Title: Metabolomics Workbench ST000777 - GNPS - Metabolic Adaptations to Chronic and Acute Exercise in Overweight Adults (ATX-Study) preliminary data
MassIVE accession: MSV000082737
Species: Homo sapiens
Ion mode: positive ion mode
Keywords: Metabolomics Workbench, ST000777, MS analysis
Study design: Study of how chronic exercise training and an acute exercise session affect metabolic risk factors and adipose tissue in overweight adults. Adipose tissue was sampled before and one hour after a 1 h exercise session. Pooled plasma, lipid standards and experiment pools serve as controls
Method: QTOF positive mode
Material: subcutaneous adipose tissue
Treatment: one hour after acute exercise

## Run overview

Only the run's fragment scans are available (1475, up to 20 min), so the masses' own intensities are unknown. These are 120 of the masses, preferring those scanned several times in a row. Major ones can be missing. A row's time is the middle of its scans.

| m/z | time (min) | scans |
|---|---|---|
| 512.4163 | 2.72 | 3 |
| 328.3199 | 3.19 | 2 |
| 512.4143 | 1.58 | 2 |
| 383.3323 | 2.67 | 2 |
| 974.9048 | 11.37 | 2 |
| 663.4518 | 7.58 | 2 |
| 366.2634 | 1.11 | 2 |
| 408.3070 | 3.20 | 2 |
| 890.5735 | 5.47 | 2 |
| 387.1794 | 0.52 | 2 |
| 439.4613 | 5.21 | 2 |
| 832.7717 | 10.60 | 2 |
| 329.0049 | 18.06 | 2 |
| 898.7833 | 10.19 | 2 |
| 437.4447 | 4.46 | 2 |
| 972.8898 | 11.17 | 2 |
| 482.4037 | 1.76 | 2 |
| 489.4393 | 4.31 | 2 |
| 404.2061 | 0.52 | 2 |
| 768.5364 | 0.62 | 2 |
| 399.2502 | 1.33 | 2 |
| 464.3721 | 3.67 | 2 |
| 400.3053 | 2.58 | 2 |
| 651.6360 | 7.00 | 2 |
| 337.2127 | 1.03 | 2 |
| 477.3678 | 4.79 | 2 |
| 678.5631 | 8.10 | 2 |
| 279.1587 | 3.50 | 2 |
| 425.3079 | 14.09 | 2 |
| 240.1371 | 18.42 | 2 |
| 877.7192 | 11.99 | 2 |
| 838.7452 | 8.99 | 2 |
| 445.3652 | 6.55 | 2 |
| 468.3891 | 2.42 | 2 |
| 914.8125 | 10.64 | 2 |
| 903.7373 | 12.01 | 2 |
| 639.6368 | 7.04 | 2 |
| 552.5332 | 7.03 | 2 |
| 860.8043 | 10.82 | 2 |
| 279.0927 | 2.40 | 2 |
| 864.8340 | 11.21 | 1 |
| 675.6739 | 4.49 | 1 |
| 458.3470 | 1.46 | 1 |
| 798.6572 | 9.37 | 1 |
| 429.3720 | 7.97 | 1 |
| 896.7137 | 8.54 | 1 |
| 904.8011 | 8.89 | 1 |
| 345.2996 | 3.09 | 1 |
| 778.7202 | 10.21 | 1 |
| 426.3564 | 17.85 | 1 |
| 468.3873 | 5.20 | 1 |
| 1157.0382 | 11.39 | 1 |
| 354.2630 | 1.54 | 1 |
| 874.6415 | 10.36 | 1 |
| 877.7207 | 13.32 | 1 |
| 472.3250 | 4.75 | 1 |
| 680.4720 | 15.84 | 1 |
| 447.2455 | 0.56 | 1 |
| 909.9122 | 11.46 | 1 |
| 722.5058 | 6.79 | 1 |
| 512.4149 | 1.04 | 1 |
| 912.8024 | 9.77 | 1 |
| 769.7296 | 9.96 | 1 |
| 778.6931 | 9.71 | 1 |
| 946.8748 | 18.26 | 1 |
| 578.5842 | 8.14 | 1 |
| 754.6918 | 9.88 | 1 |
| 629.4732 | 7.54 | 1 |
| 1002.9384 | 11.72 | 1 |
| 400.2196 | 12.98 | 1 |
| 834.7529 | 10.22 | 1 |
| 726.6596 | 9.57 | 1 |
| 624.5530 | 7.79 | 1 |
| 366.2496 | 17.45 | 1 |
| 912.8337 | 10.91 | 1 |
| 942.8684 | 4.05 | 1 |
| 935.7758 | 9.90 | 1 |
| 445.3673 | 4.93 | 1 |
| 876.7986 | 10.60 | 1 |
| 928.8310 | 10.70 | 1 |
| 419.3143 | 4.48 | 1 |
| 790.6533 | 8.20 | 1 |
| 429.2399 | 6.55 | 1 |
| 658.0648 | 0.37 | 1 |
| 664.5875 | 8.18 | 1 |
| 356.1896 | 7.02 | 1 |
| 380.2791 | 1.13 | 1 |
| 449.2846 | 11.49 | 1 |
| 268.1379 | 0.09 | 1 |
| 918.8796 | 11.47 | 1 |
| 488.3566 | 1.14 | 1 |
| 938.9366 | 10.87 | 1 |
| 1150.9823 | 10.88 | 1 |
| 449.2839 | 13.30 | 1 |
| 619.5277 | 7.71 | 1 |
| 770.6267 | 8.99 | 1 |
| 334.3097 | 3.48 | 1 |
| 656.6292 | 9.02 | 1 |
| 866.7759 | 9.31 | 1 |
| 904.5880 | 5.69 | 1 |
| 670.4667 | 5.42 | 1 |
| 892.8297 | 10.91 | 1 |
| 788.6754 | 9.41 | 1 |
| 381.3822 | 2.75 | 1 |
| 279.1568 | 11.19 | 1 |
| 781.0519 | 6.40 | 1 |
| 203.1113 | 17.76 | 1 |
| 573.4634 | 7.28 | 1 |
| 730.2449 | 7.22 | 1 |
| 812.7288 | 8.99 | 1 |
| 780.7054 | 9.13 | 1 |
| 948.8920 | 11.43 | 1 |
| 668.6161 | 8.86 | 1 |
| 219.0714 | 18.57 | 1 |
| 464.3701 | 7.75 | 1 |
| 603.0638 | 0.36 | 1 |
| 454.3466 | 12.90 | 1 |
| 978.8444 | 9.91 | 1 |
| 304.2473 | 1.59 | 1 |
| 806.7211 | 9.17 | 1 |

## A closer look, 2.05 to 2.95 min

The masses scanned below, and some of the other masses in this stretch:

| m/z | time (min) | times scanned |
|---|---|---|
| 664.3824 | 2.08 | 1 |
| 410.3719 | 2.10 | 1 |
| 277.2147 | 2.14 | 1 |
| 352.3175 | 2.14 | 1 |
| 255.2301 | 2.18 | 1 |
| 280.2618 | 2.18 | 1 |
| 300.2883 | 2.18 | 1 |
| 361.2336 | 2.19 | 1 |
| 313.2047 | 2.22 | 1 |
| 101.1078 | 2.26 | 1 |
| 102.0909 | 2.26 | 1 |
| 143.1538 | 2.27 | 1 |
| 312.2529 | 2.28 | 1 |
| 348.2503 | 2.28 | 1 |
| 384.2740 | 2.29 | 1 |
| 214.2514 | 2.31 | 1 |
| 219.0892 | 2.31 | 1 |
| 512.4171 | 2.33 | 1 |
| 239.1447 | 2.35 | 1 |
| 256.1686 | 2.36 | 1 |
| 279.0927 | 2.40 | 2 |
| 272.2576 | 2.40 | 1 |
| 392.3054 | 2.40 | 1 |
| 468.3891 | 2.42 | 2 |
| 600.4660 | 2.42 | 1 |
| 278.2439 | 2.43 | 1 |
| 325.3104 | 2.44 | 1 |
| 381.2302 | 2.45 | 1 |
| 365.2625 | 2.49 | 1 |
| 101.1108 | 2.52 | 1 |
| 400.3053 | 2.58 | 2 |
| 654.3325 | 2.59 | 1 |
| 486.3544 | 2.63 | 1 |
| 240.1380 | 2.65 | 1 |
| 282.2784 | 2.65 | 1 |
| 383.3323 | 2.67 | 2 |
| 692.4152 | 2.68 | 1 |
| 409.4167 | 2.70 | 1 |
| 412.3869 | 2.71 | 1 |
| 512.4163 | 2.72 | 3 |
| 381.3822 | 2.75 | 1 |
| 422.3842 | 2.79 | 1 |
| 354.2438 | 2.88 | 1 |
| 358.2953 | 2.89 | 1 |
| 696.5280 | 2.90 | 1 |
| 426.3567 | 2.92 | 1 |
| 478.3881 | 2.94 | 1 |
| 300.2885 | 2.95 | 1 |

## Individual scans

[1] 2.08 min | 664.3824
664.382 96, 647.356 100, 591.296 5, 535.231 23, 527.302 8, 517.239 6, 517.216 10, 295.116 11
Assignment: Mass differences fit NH3 to 647.356. No formula scored well. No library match.

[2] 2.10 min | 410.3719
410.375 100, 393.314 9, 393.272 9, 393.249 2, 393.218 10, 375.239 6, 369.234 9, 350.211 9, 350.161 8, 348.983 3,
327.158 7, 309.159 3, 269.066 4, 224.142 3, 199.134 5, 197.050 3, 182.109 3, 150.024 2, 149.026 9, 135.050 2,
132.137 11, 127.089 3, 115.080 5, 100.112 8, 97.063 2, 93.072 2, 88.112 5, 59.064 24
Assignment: By mass alone: 100.112 C6H14N+, 88.112 C5H14N+. No formula scored well. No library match.

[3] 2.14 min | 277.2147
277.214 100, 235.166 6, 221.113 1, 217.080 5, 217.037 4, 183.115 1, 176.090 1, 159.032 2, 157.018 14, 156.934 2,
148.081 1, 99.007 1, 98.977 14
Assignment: Best ion formula, uncertain: C16H30NaO2+. Another ion of the same compound would help confirm this.

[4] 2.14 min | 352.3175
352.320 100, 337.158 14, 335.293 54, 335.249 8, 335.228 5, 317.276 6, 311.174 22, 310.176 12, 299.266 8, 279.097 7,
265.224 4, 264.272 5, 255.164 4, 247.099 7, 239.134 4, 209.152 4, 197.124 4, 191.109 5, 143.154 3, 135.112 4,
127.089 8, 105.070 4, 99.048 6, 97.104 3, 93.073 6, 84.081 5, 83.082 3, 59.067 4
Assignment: Mass differences fit NH3 to 335.293. By mass alone: 143.154 C8H19N2+, 105.070 C8H9+, 84.081 C5H10N+. No formula scored well. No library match.

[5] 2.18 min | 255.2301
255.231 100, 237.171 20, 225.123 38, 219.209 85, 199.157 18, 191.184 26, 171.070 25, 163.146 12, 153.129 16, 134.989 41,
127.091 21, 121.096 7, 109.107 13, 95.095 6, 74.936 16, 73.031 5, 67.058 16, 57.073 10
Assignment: Best ion formula, uncertain: C16H31O2+. A better scan would help confirm this.

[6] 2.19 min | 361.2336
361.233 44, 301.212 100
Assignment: Best ion formula, uncertain: C20H34NaO4+. Another ion of the same compound would help confirm this.

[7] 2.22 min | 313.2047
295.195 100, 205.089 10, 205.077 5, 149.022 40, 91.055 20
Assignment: Mass differences fit H2O to 295.195. By mass alone: 91.055 C7H7+. Often a marker: 91.055 (benzyl or tropylium); isomers are possible. No formula scored well. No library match.

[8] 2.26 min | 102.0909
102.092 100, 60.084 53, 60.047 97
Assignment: Best ion formula, uncertain: C5H12NO+.

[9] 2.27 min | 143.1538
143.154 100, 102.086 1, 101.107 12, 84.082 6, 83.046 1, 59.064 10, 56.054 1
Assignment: Likely formula C8H18N2 ([M+H]+, ion C8H19N2+).

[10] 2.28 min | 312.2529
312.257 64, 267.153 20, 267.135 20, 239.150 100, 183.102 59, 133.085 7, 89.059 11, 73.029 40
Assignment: Composition C18H34NO3+; not identified further.

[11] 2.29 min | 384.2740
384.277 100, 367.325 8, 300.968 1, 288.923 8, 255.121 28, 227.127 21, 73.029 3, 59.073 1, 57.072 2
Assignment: By mass alone: 73.029 C3H5O2+. Candidate ion formulas, none certain: C21H38NO5+, score 0.46. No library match.

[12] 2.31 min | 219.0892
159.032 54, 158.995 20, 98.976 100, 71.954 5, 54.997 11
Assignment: Likely metal adduct ion.

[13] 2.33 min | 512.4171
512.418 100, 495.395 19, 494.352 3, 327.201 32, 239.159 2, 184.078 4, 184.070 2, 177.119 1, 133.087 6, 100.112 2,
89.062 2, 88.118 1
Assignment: Best ion formula, uncertain: C26H58NO8+. A better scan would help confirm this.
Peak formulas, by exact mass:
- 133.087 = C6H13O3+
- 327.201 = C14H31O8+
- 512.418 = C26H58NO8+ (precursor)
Candidates for C26H54O8 [M+NH4]+, with the chance of each:
- 0.29 Dodecylheptaglycol, CCCCCCCCCCCCOCCOCCOCCOCCOCCOCCOCCO
- 0.71 other

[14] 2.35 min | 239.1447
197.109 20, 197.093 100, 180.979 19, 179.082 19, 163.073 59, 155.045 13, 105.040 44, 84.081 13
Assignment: No formula scored well. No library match.

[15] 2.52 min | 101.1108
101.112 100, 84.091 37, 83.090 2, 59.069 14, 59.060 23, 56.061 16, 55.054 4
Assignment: No formula scored well. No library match.

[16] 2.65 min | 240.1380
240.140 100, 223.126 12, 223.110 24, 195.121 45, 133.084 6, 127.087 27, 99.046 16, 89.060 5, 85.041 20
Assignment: By mass alone: 89.060 C4H9O2+. No formula scored well. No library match.

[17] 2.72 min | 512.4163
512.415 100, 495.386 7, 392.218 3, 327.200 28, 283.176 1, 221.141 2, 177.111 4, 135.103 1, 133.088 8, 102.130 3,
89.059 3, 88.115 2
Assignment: Composition C26H58NO8+; not identified further. Likely class: Organooxygen compounds.
Peak formulas, by exact mass:
- 283.176 = C12H27O7+
- 327.200 = C14H31O8+
- 495.386 = C26H55O8+ loss of NH3
- 512.415 = C26H58NO8+ (precursor)

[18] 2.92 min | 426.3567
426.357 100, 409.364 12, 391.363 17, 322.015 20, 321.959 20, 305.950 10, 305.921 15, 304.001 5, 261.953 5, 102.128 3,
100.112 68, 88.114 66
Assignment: Best ion formula, uncertain: C25H48NO4+.

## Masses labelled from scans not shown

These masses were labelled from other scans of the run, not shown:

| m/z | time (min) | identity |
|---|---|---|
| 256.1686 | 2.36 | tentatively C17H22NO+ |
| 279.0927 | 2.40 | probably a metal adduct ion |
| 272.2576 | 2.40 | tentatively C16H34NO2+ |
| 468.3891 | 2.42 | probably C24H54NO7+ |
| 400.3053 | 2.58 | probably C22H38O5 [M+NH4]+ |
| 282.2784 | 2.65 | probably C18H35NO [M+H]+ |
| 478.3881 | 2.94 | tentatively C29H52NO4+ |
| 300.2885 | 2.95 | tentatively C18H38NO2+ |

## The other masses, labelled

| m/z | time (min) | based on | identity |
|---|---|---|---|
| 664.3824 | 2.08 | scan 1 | unlabelled |
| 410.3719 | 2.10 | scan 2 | unlabelled |
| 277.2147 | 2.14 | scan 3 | tentatively C16H30NaO2+ |
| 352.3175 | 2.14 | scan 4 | unlabelled |
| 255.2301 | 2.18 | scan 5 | tentatively C16H31O2+ |
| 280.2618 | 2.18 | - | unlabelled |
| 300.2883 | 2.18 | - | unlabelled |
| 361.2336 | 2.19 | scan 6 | tentatively C20H34NaO4+ |
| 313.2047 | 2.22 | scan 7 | unlabelled |
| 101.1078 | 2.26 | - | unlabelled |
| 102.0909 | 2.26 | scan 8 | tentatively C5H12NO+ |
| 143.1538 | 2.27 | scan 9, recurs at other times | probably C8H18N2 [M+H]+ (perhaps background, or a peak's tail) |
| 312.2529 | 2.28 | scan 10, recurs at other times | probably C18H34NO3+ (perhaps background, or a peak's tail) |
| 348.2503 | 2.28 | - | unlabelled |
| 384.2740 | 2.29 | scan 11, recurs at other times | unlabelled (perhaps background, or a peak's tail) |
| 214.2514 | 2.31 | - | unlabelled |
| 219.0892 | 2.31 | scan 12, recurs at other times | probably a metal adduct ion (perhaps background, or a peak's tail) |
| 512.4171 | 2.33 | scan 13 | tentatively C26H58NO8+ |
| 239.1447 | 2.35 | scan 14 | unlabelled |
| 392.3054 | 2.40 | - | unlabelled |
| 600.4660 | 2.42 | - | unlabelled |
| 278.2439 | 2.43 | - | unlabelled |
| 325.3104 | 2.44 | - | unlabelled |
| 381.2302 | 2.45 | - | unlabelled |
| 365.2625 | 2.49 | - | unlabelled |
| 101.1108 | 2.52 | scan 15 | unlabelled |
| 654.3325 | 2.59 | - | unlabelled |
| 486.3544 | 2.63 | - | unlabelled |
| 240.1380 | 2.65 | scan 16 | unlabelled |
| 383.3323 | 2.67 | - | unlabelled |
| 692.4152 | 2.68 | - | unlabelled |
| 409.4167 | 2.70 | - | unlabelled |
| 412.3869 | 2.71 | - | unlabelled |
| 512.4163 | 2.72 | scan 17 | C26H58NO8+ |
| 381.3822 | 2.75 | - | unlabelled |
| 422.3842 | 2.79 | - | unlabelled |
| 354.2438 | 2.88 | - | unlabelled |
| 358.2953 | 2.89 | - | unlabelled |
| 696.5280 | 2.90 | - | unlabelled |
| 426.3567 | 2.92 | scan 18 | tentatively C25H48NO4+ |